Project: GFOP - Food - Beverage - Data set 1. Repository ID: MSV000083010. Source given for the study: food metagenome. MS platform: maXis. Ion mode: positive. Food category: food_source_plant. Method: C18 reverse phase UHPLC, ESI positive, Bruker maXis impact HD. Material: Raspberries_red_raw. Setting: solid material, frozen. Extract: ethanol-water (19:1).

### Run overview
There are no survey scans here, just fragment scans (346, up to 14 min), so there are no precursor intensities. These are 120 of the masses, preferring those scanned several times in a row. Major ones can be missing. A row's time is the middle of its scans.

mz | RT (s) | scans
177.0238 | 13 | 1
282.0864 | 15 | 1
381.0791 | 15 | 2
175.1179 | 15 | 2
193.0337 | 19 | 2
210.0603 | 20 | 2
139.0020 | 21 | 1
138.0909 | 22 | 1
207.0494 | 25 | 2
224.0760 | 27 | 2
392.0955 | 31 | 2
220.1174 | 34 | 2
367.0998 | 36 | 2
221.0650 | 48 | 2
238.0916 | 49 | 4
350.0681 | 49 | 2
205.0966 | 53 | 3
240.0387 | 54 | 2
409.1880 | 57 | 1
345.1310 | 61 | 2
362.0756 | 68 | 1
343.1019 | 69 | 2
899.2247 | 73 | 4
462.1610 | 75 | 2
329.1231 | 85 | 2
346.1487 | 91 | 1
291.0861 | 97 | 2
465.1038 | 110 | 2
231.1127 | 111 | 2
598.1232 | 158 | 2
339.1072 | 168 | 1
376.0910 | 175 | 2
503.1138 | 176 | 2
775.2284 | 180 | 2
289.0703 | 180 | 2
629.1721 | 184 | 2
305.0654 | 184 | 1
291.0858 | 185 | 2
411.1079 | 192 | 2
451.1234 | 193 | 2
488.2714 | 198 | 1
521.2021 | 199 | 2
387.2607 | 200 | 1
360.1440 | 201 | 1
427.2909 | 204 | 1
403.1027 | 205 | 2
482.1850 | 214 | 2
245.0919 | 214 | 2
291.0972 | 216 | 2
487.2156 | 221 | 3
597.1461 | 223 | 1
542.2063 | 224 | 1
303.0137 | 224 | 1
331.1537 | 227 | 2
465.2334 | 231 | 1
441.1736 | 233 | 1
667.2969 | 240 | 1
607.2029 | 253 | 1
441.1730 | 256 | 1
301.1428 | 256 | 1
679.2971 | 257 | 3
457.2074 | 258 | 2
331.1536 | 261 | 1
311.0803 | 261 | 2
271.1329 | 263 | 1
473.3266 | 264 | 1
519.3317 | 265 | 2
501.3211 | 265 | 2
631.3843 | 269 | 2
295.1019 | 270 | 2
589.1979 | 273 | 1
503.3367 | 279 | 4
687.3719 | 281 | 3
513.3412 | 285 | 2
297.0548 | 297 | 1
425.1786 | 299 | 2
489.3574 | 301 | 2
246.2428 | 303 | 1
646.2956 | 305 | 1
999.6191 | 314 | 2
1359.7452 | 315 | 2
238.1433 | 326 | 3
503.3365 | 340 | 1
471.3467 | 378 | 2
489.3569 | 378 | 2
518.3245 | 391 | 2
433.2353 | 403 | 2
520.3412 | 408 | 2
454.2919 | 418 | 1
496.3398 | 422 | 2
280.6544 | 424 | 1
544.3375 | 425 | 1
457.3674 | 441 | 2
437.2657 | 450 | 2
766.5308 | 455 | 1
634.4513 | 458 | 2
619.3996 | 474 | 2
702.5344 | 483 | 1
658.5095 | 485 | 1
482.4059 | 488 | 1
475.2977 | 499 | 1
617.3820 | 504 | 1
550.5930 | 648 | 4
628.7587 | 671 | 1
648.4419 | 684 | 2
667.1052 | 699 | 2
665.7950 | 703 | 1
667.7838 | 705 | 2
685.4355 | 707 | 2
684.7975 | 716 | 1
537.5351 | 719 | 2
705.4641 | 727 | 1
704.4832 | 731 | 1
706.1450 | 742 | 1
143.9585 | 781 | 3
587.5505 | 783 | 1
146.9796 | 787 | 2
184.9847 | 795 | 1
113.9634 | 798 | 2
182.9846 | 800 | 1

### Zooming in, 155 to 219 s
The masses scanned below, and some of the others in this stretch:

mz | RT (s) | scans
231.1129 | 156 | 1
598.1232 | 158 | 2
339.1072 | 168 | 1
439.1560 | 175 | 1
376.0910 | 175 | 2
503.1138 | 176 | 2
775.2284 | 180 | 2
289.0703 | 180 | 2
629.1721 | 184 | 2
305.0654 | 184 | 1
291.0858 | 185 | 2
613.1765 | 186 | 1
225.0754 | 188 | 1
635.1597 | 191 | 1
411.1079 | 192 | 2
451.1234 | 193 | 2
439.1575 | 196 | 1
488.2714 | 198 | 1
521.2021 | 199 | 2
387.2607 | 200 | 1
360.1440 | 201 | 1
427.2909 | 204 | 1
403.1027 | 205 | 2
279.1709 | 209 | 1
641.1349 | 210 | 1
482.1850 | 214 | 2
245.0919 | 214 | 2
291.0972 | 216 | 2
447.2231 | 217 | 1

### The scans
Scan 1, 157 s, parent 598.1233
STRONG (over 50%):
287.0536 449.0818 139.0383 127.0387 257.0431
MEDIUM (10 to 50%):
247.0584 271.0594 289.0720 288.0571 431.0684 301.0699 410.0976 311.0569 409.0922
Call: Formula candidates: C28H24NO14+ 0.10.

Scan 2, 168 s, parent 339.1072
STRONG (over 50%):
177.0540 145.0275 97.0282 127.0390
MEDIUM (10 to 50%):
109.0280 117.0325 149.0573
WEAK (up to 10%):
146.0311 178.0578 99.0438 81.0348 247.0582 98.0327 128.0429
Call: Ion C16H19O8+, likely [M+H]+ of C16H18O8; structure open. (p = 0.85).
Assigned peaks: 97.0282 C5H5O2+; 99.0438 C5H7O2+; 109.0280 C6H5O2+; 117.0325 C8H5O+; 127.0390 C6H7O3+; 145.0275 C9H5O2+; 177.0540 C10H9O3+; 247.0582 C13H11O5+

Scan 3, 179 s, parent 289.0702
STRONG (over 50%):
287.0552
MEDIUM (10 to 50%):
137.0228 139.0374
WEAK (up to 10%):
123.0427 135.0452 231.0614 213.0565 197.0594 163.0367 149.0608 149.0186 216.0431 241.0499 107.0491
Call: The ion is C15H13O6+. This scan alone may not settle the call.

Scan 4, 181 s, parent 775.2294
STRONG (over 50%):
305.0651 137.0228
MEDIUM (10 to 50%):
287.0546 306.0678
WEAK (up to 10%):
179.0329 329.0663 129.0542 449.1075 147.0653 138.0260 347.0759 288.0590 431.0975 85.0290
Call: Ion C33H43O21+, likely [M+H]+ of C33H42O21; structure open. (p = 0.98).
Assigned peaks: 129.0542 C6H9O3+; 137.0228 C7H5O3+; 147.0653 C6H11O4+; 179.0329 C9H7O4+; 287.0546 C15H11O6+; 305.0651 C15H13O7+; 329.0663 C17H13O7+; 449.1075 C21H21O11+

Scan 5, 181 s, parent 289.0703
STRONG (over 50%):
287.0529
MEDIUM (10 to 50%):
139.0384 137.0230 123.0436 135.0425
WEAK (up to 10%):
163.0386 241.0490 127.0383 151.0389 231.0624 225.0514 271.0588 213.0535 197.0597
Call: The ion is C15H13O6+. This scan alone may not settle the call.

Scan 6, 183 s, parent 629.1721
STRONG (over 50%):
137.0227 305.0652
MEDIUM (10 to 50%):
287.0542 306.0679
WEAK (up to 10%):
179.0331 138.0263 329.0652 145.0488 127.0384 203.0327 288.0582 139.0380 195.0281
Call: The ion is C27H33O17+. (p = 1.00).
Assigned peaks: 137.0227 C7H5O3+; 145.0488 C6H9O4+; 179.0331 C9H7O4+; 287.0542 C15H11O6+; 305.0652 C15H13O7+; 329.0652 C17H13O7+

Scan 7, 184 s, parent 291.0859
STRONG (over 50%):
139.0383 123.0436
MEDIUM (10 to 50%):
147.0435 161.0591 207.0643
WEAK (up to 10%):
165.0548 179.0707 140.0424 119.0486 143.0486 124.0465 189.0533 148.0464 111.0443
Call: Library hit: epicatechin; C15H14O6; [M+H]+; Oc1cc(O)c2c(c1)OC(c1ccc(O)c(O)c1)C(O)C2. Alternative with the same formula: 3`,4,4`,5,7-Pentahydroxyflavan (Oc1cc(O)c2c(c1)OC(c1ccc(O)c(O)c1)CC2O).
Assigned peaks: 111.0443 C6H7O2+; 119.0486 C8H7O+; 123.0436 C7H7O2+; 139.0383 C7H7O3+; 143.0486 C10H7O+; 147.0435 C9H7O2+; 161.0591 C10H9O2+; 165.0548 C9H9O3+; 179.0707 C10H11O3+; 189.0533 C11H9O3+; 207.0643 C11H11O4+

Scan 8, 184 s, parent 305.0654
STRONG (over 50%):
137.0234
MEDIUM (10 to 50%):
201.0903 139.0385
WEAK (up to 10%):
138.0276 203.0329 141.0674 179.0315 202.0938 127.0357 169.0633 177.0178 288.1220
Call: The ion is C15H13O7+. (p = 1.00).
Assigned peaks: 137.0234 C7H5O3+; 139.0385 C7H7O3+

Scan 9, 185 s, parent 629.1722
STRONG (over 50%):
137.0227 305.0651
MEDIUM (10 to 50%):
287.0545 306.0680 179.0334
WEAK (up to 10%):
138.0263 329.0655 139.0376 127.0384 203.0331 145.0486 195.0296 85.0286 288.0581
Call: The ion is C27H33O17+. (p = 1.00).
Assigned peaks: 137.0227 C7H5O3+; 179.0334 C9H7O4+; 287.0545 C15H11O6+; 305.0651 C15H13O7+; 329.0655 C17H13O7+

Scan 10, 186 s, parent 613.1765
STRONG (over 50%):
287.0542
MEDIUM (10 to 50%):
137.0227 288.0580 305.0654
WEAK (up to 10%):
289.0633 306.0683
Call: The ion is C27H33O16+. (p = 1.00).
Assigned peaks: 137.0227 C7H5O3+; 287.0542 C15H11O6+; 305.0654 C15H13O7+

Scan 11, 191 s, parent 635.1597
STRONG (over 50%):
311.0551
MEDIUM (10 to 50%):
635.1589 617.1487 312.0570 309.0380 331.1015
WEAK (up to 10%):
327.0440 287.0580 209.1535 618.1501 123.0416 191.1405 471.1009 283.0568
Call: Best ion formula, uncertain: C27H32NaO16+. (p = 0.56).
Assigned peaks: 209.1535 C13H21O2+; 287.0580 C8H15O11+; 617.1487 C27H30NaO15+; 635.1589 C27H32NaO16+ precursor

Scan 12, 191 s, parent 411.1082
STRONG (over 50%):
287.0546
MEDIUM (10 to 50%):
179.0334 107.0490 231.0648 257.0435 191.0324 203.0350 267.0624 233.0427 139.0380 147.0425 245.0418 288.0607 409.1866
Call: Ion C22H19O8+, likely [M+H]+ of C22H18O8; structure open. (p = 0.74).
Assigned peaks: 107.0490 C7H7O+; 139.0380 C7H7O3+; 147.0425 C9H7O2+; 179.0334 C9H7O4+; 191.0324 C10H7O4+; 203.0350 C11H7O4+; 231.0648 C13H11O4+; 233.0427 C12H9O5+; 245.0418 C13H9O5+; 257.0435 C14H9O5+; 267.0624 C16H11O4+; 287.0546 C15H11O6+

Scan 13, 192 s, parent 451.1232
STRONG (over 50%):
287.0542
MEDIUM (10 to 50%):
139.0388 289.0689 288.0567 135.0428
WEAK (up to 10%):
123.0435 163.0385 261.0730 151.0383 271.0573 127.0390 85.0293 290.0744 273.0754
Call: Ion C21H23O11+, likely [M+H]+ of C21H22O11; structure open. (p = 0.78).
Assigned peaks: 123.0435 C7H7O2+; 127.0390 C6H7O3+; 135.0428 C8H7O2+; 139.0388 C7H7O3+; 151.0383 C8H7O3+; 163.0385 C9H7O3+; 261.0730 C14H13O5+; 271.0573 C15H11O5+; 287.0542 C15H11O6+; 289.0689 C15H13O6+
Chance of each structure for C21H22O11 [M+H]+: Astilbin, CC1OC(OC2C(=O)c3c(O)cc(O)cc3OC2c2ccc(O)c(O)c2)C(O)C(O)C1O, p=20%; OCC1OC(OC2=Cc3c(O)cc(O)cc3OC2c2ccc(O)c(O)c2)C(O)C(O)C1O, p=4%; something else, p=76%

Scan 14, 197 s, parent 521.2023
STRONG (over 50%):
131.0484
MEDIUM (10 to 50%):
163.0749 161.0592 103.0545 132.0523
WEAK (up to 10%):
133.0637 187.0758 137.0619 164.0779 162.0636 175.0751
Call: The ion is C26H33O11+. (p = 1.00).
Assigned peaks: 103.0545 C8H7+; 131.0484 C9H7O+; 133.0637 C9H9O+; 161.0592 C10H9O2+; 163.0749 C10H11O2+

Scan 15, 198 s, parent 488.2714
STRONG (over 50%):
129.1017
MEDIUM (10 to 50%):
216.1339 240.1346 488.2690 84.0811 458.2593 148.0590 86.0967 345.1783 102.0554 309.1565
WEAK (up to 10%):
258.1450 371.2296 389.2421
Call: Best ion formula, uncertain: C21H38N5O8+. This scan alone may not settle the call. (p = 0.63).
Assigned peaks: 84.0811 C5H10N+; 86.0967 C5H12N+; 102.0554 C4H8NO2+; 129.1017 C6H13N2O+; 216.1339 C9H18N3O3+; 240.1346 C11H18N3O3+; 258.1450 C11H20N3O4+; 371.2296 C17H31N4O5+; 458.2593 C20H36N5O7+; 488.2690 C21H38N5O8+ precursor

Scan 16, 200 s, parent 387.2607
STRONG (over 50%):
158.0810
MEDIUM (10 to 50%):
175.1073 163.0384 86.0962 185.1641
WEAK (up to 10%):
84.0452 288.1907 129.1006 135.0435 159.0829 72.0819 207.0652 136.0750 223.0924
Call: Ion C18H35N4O5+, likely [M+H]+ of C18H34N4O5; structure open. (p = 0.97).
Assigned peaks: 72.0819 C4H10N+; 84.0452 C4H6NO+; 86.0962 C5H12N+; 129.1006 C6H13N2O+; 135.0435 C8H7O2+; 136.0750 C8H10NO+; 158.0810 C7H12NO3+; 163.0384 C9H7O3+; 175.1073 C7H15N2O3+; 185.1641 C10H21N2O+; 288.1907 C13H26N3O4+
Chance of each structure for C18H34N4O5 [M+H]+: CCOC(=O)C(CCC(N)=O)NC(=O)C(CC(C)C)NC(=O)C(N)C(C)C (in silico), p=14%; CCOC(=O)C(CCC(N)=O)NC(=O)C(NC(=O)C(N)C(C)C)C(C)CC (in silico), p=7%; something else, p=79%

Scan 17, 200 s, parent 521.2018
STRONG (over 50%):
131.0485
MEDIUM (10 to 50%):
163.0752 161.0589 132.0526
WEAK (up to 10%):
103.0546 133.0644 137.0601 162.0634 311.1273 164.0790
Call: The ion is C26H33O11+. (p = 1.00).
Assigned peaks: 103.0546 C8H7+; 131.0485 C9H7O+; 133.0644 C9H9O+; 137.0601 C8H9O2+; 161.0589 C10H9O2+; 163.0752 C10H11O2+

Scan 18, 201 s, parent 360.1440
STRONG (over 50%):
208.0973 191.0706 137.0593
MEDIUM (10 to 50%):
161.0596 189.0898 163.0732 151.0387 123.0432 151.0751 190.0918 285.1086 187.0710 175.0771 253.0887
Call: Ion C19H22NO6+, likely [M+H]+ of C19H21NO6; structure open. This scan alone may not settle the call. (p = 0.90).
Assigned peaks: 123.0432 C7H7O2+; 137.0593 C8H9O2+; 151.0387 C8H7O3+; 151.0751 C9H11O2+; 161.0596 C10H9O2+; 189.0898 C12H13O2+; 191.0706 C11H11O3+; 208.0973 C11H14NO3+
Chance of each structure for C19H21NO6 [M+H]+: Oc1ccc(C2Oc3cc(O)c(C4CCCN4)c(O)c3CC2O)cc1O (in silico), p=10%; Oc1ccc(C2Oc3c(c(O)cc(O)c3C3CCCN3)CC2O)cc1O (in silico), p=3%; something else, p=87%

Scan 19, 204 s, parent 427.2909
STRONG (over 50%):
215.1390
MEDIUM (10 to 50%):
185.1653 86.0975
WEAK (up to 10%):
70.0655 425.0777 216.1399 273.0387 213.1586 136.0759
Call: Ion C21H39N4O5+, likely [M+H]+ of C21H38N4O5; structure open. (p = 0.96). Class: Polypeptides.
Assigned peaks: 70.0655 C4H8N+; 86.0975 C5H12N+; 136.0759 C8H10NO+; 185.1653 C10H21N2O+; 213.1586 C11H21N2O2+; 215.1390 C10H19N2O3+
Chance of each structure for C21H38N4O5 [M+H]+: CC(C)CC(NC(=O)C(N)C(C)C)C(=O)N1CCCC1C(=O)NC(C(=O)O)C(C)C, p=15%; CCC(C)C(NC(=O)C(N)C(C)C)C(=O)N1CCCC1C(=O)NC(C(=O)O)C(C)C (in silico), p=7%; something else, p=78%

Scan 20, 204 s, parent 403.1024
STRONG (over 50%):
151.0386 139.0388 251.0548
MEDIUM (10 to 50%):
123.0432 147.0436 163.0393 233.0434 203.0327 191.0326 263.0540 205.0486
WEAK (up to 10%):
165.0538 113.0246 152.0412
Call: Ion C20H19O9+, likely [M+H]+ of C20H18O9; structure open. (p = 0.96).
Assigned peaks: 123.0432 C7H7O2+; 139.0388 C7H7O3+; 147.0436 C9H7O2+; 151.0386 C8H7O3+; 163.0393 C9H7O3+; 165.0538 C9H9O3+; 191.0326 C10H7O4+; 203.0327 C11H7O4+; 205.0486 C11H9O4+; 233.0434 C12H9O5+; 251.0548 C12H11O6+; 263.0540 C13H11O6+
Chance of each structure for C20H18O9 [M+H]+: O=C1COC(Cc2c(O)cc(O)c3c2OC(c2ccc(O)c(O)c2)C(O)C3)=C1O, p=15%; O=C1COC(Cc2c(O)cc3c(c2O)CC(O)C(c2ccc(O)c(O)c2)O3)=C1O, p=10%; something else, p=75%

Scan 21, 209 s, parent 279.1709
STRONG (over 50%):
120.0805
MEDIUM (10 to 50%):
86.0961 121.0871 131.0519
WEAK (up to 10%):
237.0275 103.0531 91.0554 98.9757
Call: [M+H]+ of C15H22N2O3; a weak lead is H-Phe-Leu-OH, CC(C)CC(NC(=O)C(N)Cc1ccccc1)C(=O)O or something close to it. (p = 0.54).
Assigned peaks: 86.0961 C5H12N+; 91.0554 C7H7+; 103.0531 C8H7+; 120.0805 C8H10N+; 121.0871 C5H13O3+

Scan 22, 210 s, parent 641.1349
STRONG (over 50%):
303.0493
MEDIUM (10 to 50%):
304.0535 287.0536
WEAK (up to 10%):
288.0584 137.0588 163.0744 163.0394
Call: [M+H]+ of C27H28O18; a weak lead is Quercetin 3-glucuronide-7-glucoside, O=C(O)C1OC(Oc2c(-c3ccc(O)c(O)c3)oc3cc(OC4OC(CO)C(O)C(O)C4O)cc(O)c3c2=O)C(O)C(O)C1O or something close to it. (p = 0.52).
Assigned peaks: 287.0536 C15H11O6+; 303.0493 C15H11O7+

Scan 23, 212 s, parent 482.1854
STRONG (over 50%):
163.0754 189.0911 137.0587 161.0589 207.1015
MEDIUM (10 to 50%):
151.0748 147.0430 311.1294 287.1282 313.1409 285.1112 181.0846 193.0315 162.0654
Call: Best ion formula, uncertain: C23H32NO8S+. (p = 0.83).
Assigned peaks: 137.0587 C8H9O2+; 147.0430 C9H7O2+; 151.0748 C9H11O2+; 161.0589 C10H9O2+; 163.0754 C10H11O2+; 181.0846 C10H13O3+; 189.0911 C12H13O2+; 193.0315 C10H9O2S+; 207.1015 C12H15O3+; 285.1112 C17H17O4+; 313.1409 C19H21O4+

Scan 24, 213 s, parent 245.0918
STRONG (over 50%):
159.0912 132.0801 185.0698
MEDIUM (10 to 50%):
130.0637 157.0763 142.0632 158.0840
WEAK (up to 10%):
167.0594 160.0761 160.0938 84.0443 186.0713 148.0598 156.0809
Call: Ion C13H13N2O3+, likely [M+H]+ of C13H12N2O3; structure open. (p = 0.70).
Assigned peaks: 84.0443 C4H6NO+; 130.0637 C9H8N+; 132.0801 C9H10N+; 156.0809 C11H10N+; 157.0763 C10H9N2+; 159.0912 C10H11N2+; 160.0761 C10H10NO+; 167.0594 C11H7N2+; 185.0698 C11H9N2O+
Chance of each structure for C13H12N2O3 [M+H]+: O=C(O)CC(=O)NC=Cc1c[nH]c2ccccc12 (in silico), p=5%; 4-(1H-indol-3-yl)-2-oxopyrrolidine-3-carboxylic acid, O=C(O)C1C(=O)NCC1c1c[nH]c2ccccc12, p=5%; something else, p=90%

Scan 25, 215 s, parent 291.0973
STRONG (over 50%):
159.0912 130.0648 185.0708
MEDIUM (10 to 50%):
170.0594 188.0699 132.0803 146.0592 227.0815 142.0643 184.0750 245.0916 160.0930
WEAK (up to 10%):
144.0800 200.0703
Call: Tentatively Malonyltryptophan, O=C(O)CC(=O)NC(Cc1c[nH]c2ccccc12)C(=O)O (C14H14N2O5, [M+H]+). (p = 0.67).
Assigned peaks: 130.0648 C9H8N+; 132.0803 C9H10N+; 142.0643 C10H8N+; 144.0800 C10H10N+; 146.0592 C9H8NO+; 159.0912 C10H11N2+; 170.0594 C11H8NO+; 184.0750 C12H10NO+; 185.0708 C11H9N2O+; 188.0699 C11H10NO2+; 200.0703 C12H10NO2+; 227.0815 C13H11N2O2+; 245.0916 C13H13N2O3+
Chance of each structure for C14H14N2O5 [M+H]+: Malonyltryptophan, O=C(O)CC(=O)NC(Cc1c[nH]c2ccccc12)C(=O)O, p=67%; something else, p=33%

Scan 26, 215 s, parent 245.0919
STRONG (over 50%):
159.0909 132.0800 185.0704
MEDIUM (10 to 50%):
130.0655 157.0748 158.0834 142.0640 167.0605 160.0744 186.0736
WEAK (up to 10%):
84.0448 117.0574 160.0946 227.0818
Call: Ion C13H13N2O3+, likely [M+H]+ of C13H12N2O3; structure open. (p = 0.70).
Assigned peaks: 84.0448 C4H6NO+; 130.0655 C9H8N+; 132.0800 C9H10N+; 142.0640 C10H8N+; 157.0748 C10H9N2+; 159.0909 C10H11N2+; 160.0744 C10H10NO+; 167.0605 C11H7N2+; 185.0704 C11H9N2O+; 227.0818 C13H11N2O2+
Chance of each structure for C13H12N2O3 [M+H]+: O=C(O)CC(=O)NC=Cc1c[nH]c2ccccc12 (in silico), p=5%; 4-(1H-indol-3-yl)-2-oxopyrrolidine-3-carboxylic acid, O=C(O)C1C(=O)NCC1c1c[nH]c2ccccc12, p=5%; something else, p=90%

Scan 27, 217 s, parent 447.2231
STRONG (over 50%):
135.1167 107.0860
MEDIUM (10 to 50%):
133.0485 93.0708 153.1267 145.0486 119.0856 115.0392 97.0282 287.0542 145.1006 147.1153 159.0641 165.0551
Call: Ion C21H35O10+, likely [M+H]+ of C21H34O10; structure open. (p = 0.77).
Assigned peaks: 93.0708 C7H9+; 97.0282 C5H5O2+; 107.0860 C8H11+; 115.0392 C5H7O3+; 119.0856 C9H11+; 133.0485 C5H9O4+; 135.1167 C10H15+; 145.0486 C6H9O4+; 145.1006 C11H13+; 147.1153 C11H15+; 153.1267 C10H17O+; 159.0641 C7H11O4+; 165.0551 C9H9O3+

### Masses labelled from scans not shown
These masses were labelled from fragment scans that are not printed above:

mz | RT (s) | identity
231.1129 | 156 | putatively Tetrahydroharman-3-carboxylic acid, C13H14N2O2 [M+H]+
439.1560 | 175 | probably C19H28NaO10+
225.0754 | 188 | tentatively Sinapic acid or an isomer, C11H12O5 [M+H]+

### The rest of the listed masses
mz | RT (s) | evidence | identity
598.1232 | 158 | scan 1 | unknown
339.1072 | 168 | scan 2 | probably C16H18O8 [M+H]+
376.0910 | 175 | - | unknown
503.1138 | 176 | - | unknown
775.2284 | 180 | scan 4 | probably C33H42O21 [M+H]+
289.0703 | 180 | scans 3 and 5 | probably C15H13O6+
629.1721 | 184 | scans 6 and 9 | C27H33O17+
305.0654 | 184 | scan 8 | C15H13O7+
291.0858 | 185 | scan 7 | putatively epicatechin or an isomer, C15H14O6 [M+H]+
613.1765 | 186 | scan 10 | C27H33O16+
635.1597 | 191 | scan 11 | tentatively C27H32NaO16+
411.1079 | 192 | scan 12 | probably C22H18O8 [M+H]+
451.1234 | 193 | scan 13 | probably C21H22O11 [M+H]+
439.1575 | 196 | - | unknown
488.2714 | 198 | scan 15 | tentatively C21H38N5O8+
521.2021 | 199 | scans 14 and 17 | C26H33O11+
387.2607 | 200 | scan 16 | probably C18H34N4O5 [M+H]+
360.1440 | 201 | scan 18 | probably C19H21NO6 [M+H]+
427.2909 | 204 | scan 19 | probably C21H38N4O5 [M+H]+
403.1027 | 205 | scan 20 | probably C20H18O9 [M+H]+
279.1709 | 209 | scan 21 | tentatively H-Phe-Leu-OH or an isomer, C15H22N2O3 [M+H]+
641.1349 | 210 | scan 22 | tentatively Quercetin 3-glucuronide-7-glucoside or an isomer, C27H28O18 [M+H]+
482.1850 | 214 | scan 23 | tentatively C23H32NO8S+
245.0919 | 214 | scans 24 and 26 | probably C13H12N2O3 [M+H]+
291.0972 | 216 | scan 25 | tentatively Malonyltryptophan, C14H14N2O5 [M+H]+
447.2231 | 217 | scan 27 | probably C21H34O10 [M+H]+